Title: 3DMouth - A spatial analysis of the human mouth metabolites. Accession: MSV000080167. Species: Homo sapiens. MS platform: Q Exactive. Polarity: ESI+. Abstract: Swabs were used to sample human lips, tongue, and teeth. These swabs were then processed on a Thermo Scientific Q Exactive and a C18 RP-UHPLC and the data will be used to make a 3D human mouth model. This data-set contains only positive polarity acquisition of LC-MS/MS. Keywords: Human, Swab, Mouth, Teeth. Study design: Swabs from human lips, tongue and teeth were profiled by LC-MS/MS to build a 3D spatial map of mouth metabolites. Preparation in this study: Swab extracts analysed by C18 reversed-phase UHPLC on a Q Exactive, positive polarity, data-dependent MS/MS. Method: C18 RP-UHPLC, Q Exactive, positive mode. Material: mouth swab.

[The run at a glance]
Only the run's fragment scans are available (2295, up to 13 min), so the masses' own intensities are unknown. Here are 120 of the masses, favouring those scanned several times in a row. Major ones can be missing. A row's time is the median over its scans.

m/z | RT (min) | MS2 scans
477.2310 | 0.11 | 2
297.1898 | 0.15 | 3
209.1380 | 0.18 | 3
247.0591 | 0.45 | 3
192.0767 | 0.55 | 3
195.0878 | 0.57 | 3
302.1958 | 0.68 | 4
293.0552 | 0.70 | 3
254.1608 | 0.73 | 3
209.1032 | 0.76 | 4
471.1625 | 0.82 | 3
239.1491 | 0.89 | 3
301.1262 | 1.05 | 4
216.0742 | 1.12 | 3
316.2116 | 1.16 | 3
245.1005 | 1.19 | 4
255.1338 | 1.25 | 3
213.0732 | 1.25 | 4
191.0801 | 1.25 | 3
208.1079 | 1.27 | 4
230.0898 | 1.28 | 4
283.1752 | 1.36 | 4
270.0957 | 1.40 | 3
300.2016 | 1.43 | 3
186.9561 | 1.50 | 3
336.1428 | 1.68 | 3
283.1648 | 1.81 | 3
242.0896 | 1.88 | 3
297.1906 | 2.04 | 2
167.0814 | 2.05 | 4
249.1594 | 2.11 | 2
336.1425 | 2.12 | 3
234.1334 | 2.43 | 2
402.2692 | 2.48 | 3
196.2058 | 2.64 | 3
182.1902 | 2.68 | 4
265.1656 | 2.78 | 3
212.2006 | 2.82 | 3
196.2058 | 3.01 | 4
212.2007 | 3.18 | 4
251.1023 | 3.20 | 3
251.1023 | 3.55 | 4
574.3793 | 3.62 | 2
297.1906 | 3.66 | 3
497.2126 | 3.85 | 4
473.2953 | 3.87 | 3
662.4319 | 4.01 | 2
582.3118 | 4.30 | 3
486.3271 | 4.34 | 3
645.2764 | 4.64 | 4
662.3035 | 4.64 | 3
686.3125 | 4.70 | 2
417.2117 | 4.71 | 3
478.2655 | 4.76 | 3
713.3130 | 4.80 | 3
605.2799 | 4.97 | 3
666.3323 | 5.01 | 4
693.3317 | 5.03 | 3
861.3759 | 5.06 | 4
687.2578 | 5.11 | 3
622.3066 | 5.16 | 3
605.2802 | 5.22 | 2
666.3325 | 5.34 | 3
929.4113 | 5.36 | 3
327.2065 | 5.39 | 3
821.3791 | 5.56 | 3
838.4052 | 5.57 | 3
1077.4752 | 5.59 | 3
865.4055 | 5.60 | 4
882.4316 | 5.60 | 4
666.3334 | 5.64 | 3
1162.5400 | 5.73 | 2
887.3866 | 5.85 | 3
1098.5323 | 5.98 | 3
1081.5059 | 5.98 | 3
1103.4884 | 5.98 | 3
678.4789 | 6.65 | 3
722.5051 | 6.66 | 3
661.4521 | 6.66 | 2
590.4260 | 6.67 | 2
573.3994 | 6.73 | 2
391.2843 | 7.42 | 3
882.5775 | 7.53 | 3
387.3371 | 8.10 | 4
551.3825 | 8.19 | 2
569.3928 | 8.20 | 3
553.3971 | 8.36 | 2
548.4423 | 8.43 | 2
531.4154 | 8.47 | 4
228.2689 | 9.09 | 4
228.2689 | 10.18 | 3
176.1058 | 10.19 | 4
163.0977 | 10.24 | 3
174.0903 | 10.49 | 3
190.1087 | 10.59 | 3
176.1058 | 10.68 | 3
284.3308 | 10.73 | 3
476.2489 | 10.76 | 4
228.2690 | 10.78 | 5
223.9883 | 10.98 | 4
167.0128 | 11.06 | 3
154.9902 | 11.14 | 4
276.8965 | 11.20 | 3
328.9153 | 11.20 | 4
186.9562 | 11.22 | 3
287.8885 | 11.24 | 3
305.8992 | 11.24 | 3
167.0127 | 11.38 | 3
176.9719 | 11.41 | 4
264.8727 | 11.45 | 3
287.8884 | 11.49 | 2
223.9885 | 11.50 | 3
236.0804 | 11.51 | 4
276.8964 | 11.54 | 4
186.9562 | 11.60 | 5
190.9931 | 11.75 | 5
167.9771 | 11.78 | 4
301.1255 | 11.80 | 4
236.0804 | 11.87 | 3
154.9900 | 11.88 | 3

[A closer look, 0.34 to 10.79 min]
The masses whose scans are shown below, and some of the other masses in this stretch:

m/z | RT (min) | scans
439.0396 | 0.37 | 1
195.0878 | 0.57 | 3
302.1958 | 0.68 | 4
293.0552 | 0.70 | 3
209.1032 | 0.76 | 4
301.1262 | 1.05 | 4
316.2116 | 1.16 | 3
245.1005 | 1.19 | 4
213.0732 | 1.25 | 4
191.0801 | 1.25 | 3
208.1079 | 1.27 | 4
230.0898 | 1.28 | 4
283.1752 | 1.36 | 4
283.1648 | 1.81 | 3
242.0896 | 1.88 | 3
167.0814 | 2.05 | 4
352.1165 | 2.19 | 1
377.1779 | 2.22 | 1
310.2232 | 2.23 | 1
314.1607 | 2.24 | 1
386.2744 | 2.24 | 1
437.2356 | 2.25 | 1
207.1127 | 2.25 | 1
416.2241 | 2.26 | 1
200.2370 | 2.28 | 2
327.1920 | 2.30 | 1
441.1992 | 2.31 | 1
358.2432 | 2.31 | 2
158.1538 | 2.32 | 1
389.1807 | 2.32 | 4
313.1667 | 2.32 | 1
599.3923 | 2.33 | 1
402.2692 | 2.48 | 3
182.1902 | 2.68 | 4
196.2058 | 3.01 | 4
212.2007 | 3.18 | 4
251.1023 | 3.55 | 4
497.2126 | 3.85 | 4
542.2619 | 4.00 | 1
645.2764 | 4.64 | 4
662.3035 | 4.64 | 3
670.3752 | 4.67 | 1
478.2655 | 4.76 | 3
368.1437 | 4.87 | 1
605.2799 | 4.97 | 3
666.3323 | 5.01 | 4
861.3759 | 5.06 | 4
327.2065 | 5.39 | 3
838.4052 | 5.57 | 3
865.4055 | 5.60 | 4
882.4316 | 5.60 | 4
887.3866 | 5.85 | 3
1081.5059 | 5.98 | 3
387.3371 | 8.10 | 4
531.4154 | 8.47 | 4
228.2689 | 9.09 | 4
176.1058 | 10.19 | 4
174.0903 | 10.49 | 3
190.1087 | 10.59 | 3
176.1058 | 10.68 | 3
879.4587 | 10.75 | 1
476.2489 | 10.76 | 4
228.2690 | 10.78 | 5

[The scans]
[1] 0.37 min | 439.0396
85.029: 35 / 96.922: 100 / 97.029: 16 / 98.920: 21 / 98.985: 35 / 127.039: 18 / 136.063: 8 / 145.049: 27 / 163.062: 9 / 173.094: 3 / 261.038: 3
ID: Likely inorganic or metal-containing ion. A better scan would help confirm this.

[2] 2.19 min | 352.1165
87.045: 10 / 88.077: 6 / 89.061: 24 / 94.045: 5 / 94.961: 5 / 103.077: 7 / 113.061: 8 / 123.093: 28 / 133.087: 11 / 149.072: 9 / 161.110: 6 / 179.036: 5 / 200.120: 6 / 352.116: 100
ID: Ion formula probably C16H19KN5O2+. Another ion of the same compound would help confirm this.
Assigned peaks:
87.045 C4H7O2+
88.077 C4H10NO+
103.077 C5H11O2+
113.061 C6H9O2+
149.072 C8H9N2O+
352.116 C16H19KN5O2+ precursor

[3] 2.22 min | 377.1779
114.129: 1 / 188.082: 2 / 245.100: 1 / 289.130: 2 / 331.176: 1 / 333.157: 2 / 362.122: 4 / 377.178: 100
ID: Ion formula C15H30NaO9+; adduct and structure open. Another ion of the same compound would help confirm this.

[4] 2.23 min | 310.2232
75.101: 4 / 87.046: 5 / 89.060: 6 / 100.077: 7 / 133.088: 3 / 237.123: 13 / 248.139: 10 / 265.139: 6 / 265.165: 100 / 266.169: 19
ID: Formula candidates: C14H32NO6+, score 0.14. Losses from the precursor: C2H7N to 265.165. Fragments with one fitting formula: 89.060 C4H9O2+.

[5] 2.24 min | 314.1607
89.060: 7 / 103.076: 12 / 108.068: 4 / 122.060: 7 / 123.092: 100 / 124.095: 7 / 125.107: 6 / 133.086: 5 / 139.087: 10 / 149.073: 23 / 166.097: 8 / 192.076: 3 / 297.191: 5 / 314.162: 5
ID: Ion formula probably C16H20N5O2+.
Assigned peaks:
103.076 C5H11O2+
122.060 C7H8NO+ (loss of C9H12N4O)
123.092 C7H11N2+ (loss of C9H9N3O2)
125.107 C7H13N2+ (loss of C9H7N3O2)
139.087 C7H11N2O+ (loss of C9H9N3O)
166.097 C8H12N3O+ (loss of C8H8N2O)
314.162 C16H20N5O2+ precursor

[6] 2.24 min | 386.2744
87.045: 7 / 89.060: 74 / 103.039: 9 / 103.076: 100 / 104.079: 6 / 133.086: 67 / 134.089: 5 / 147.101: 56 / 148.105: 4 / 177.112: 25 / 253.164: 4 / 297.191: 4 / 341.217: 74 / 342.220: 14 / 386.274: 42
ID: Ion formula probably C17H40NO8+.
Assigned peaks:
87.045 C4H7O2+
89.060 C4H9O2+
103.039 C4H7O3+
103.076 C5H11O2+
147.101 C7H15O3+
177.112 C8H17O4+
297.191 C13H29O7+ (loss of C4H11NO)
341.217 C15H33O8+ (loss of C2H7N)
386.274 C17H40NO8+ precursor

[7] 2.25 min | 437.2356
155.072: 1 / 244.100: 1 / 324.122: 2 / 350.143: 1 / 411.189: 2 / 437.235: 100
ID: Ion formula C18H38NaO10+; adduct and structure open. Another ion of the same compound would help confirm this.

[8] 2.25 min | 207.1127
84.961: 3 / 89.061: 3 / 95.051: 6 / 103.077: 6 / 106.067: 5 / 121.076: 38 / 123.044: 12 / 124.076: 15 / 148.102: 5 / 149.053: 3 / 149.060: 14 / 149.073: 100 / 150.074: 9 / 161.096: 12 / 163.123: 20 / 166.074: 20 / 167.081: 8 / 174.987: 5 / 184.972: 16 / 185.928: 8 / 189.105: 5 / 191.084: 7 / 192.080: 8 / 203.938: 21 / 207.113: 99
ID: Ion formula C11H15N2O2+; adduct and structure open. A better scan would help confirm this.

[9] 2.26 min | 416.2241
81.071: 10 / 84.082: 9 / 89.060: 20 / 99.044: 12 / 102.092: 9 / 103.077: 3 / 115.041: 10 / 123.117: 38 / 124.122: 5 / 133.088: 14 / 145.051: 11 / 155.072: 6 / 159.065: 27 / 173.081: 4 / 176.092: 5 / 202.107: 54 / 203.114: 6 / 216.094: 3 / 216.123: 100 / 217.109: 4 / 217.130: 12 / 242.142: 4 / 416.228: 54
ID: Fragments with one fitting formula: 123.117 C9H15+, 102.092 C5H12NO+, 99.044 C5H7O2+, 89.060 C4H9O2+.

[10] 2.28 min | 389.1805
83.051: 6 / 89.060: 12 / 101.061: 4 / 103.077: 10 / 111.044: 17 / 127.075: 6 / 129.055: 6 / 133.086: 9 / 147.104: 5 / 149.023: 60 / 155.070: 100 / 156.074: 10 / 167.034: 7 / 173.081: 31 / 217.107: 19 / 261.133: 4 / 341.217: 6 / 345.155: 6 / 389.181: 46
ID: [M+H]+ of C18H28O9; best candidate, uncertain: 1,4,7,14,17-pentaoxacyclotricosane-8,13,18,23-tetrone, O=C1CCCCC(=O)OCCOC(=O)CCCCC(=O)OCCOCCO1.
Assigned peaks:
89.060 C4H9O2+
111.044 C6H7O2+
127.075 C7H11O2+
129.055 C6H9O3+
149.023 C8H5O3+
167.034 C8H7O4+
173.081 C8H13O4+
217.107 C10H17O5+ (loss of C8H12O4)
261.133 C12H21O6+ (loss of C6H8O3)
345.155 C16H25O8+ (loss of C2H4O)
389.181 C18H29O9+ precursor
Possible structures for C18H28O9 [M+H]+ (probability):
1,4,7,14,17-pentaoxacyclotricosane-8,13,18,23-tetrone, O=C1CCCCC(=O)OCCOC(=O)CCCCC(=O)OCCOCCO1, p=64%
something else, p=36%

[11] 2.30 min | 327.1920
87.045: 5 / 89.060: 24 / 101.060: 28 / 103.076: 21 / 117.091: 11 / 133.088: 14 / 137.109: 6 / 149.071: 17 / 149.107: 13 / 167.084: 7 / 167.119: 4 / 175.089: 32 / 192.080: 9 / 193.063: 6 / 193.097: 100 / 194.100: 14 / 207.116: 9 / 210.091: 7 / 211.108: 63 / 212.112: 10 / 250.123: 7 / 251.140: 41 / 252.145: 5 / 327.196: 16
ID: Ion formula probably C14H32O6P+. The call may need more than this one scan.

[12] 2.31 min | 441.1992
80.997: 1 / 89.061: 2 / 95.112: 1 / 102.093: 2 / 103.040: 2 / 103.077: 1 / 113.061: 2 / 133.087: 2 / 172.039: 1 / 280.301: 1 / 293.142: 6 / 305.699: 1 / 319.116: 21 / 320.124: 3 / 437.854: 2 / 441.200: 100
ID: Ion formula probably C23H26N6NaO2+. Another ion of the same compound would help confirm this.
Assigned peaks:
80.997 C4HO2+
113.061 C6H9O2+
172.039 C10H6NO2+
293.142 C19H19NO2+•
319.116 C16H16N4NaO2+ (loss of C7H10N2)
320.124 C16H17N4NaO2+•
441.200 C23H26N6NaO2+ precursor

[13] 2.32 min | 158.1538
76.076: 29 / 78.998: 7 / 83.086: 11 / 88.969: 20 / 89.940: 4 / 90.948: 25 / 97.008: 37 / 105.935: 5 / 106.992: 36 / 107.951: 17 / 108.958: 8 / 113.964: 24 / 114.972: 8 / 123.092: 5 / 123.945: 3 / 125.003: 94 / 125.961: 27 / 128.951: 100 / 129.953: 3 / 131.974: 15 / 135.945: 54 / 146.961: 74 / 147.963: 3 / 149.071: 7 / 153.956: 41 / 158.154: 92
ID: Ion C9H20NO+, likely [M+H]+ of C9H19NO; structure open. Some main peaks are unassigned, so the spectrum may be mixed.

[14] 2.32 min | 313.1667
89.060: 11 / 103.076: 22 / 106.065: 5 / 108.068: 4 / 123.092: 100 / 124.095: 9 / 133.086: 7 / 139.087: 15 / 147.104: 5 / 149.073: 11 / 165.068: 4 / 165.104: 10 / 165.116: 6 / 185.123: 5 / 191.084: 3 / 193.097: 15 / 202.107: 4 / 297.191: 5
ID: Fragments with one fitting formula: 123.092 C7H11N2+, 103.076 C5H11O2+, 89.060 C4H9O2+.

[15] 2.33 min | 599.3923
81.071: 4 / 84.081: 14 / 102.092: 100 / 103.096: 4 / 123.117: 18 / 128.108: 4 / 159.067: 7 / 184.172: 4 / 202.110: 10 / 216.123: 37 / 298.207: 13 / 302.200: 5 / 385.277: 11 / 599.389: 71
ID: Fragments with one fitting formula: 123.117 C9H15+, 102.092 C5H12NO+, 84.081 C5H10N+.

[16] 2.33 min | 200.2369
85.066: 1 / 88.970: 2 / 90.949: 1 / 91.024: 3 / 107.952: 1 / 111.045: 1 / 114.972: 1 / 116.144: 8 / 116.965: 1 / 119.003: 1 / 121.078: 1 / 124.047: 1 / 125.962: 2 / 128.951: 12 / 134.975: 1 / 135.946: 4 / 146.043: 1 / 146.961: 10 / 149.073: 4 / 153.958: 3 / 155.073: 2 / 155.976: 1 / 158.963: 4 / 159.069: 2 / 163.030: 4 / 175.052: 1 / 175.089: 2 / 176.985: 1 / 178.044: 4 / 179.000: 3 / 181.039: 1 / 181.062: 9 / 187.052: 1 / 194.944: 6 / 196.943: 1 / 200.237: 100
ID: Ion formula probably C13H30N+.

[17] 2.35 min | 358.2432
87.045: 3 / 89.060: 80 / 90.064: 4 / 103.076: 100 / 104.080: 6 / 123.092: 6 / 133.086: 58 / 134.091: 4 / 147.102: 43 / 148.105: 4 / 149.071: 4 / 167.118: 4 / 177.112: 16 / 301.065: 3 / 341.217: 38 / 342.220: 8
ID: [M+NH4]+ of C15H32O8, probably COCCOCCOCCOCCOCCOCCOCCO.
Assigned peaks:
89.060 C4H9O2+
103.076 C5H11O2+
147.102 C7H15O3+
177.112 C8H17O4+
341.217 C15H33O8+ (loss of NH3)
Possible structures for C15H32O8 [M+NH4]+ (probability):
COCCOCCOCCOCCOCCOCCOCCO, p=76%
something else, p=24%

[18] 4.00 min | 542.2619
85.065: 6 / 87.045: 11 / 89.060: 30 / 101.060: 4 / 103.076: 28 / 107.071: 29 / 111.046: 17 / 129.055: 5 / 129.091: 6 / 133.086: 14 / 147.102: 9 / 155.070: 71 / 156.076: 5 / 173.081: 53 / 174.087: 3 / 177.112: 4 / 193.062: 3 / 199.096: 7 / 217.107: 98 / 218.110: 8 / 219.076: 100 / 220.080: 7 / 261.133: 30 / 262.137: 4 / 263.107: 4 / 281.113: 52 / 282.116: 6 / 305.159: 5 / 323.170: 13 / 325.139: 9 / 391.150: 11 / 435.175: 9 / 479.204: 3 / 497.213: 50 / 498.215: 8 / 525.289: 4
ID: Fragments with one fitting formula: 107.071 C4H11O3+, 103.076 C5H11O2+, 89.060 C4H9O2+, 87.045 C4H7O2+, 85.065 C5H9O+.

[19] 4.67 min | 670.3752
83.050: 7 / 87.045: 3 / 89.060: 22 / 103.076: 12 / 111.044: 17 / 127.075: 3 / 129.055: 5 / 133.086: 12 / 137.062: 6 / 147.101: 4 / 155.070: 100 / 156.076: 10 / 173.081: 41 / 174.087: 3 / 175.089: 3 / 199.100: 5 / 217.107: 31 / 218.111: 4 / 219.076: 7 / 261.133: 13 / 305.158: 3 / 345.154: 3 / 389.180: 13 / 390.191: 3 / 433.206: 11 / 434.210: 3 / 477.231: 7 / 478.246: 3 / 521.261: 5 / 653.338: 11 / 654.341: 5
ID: Fragments with one fitting formula: 103.076 C5H11O2+, 89.060 C4H9O2+, 83.050 C5H7O+.

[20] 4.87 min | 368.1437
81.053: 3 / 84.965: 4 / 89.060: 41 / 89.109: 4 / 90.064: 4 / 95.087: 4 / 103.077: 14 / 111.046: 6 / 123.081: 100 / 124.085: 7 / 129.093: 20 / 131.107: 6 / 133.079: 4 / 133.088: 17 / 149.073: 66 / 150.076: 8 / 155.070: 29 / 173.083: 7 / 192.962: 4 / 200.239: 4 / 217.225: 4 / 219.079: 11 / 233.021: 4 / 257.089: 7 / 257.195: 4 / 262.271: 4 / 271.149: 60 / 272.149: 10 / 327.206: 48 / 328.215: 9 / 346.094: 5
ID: Fragments with one fitting formula: 131.107 C7H15O2+, 89.060 C4H9O2+.

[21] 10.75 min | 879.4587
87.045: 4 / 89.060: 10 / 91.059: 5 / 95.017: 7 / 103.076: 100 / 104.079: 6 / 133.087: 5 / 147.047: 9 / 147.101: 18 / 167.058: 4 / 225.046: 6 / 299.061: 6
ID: Fragments with one fitting formula: 103.076 C5H11O2+, 89.060 C4H9O2+.

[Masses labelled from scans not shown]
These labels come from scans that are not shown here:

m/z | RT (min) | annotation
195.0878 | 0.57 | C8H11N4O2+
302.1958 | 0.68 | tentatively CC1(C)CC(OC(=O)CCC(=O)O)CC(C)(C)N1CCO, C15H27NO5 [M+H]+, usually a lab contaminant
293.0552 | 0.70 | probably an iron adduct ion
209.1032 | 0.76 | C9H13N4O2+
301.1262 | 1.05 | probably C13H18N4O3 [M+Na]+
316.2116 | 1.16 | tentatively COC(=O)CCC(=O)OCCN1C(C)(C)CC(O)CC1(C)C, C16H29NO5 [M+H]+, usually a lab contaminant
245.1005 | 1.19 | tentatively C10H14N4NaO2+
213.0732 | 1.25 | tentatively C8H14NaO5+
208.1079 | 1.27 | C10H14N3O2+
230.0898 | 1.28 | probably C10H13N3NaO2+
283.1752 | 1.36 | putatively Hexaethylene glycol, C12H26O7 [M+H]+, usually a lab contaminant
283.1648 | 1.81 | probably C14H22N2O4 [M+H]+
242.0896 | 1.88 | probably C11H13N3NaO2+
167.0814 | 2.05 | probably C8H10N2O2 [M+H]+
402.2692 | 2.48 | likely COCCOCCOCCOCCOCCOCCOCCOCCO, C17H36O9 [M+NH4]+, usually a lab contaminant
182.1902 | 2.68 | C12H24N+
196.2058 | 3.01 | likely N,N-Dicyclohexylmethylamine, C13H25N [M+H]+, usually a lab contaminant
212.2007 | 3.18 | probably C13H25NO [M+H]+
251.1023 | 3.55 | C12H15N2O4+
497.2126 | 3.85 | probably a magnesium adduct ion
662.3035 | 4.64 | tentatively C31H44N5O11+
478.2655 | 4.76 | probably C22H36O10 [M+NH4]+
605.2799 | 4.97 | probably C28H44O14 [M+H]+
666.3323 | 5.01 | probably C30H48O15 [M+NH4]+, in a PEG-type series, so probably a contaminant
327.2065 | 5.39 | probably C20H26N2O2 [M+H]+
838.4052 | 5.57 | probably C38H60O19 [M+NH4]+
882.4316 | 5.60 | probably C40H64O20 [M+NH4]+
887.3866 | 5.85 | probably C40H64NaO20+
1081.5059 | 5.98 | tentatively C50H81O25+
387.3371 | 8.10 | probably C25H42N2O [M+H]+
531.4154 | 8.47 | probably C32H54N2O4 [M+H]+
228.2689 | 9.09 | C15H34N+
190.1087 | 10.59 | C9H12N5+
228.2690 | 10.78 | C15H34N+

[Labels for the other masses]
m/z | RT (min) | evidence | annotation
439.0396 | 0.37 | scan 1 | probably an inorganic or metal-containing ion
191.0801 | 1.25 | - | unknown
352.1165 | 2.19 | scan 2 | tentatively C16H19KN5O2+
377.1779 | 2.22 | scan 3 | probably C15H30NaO9+
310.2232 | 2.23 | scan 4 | unknown
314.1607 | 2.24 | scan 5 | tentatively C16H20N5O2+
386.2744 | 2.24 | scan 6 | tentatively C17H40NO8+, in a PEG-type series, so probably a contaminant
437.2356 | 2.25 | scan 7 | probably C18H38NaO10+
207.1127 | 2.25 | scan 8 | probably C11H15N2O2+
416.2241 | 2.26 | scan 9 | unknown
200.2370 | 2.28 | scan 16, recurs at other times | tentatively C13H30N+ (perhaps background, or a peak's tail)
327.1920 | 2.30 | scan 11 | tentatively C14H32O6P+
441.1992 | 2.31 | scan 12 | tentatively C23H26N6NaO2+
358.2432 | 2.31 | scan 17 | likely COCCOCCOCCOCCOCCOCCOCCO, C15H32O8 [M+NH4]+, usually a lab contaminant
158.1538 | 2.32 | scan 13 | probably C9H19NO [M+H]+ (the spectrum may be mixed)
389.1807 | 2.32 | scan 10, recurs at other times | tentatively 1,4,7,14,17-pentaoxacyclotricosane-8,13,18,23-tetrone, C18H28O9 [M+H]+, usually a lab contaminant (perhaps background, or a peak's tail)
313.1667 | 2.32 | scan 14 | unknown
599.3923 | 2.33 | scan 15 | unknown
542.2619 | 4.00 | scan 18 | unknown
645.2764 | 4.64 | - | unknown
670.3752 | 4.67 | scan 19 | unknown
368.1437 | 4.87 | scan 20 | unknown
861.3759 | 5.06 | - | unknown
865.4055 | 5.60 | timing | probably [M+H]+ of the molecule that gives 882.4316 (C40H64O20)
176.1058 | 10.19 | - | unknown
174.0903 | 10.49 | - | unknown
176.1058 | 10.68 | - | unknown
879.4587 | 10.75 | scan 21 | unknown
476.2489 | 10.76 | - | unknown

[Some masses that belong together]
- At 5.60 min, 2 masses probably come from one molecule, C40H64O20: 882.4316 [M+NH4]+ and 865.4055 [M+H]+.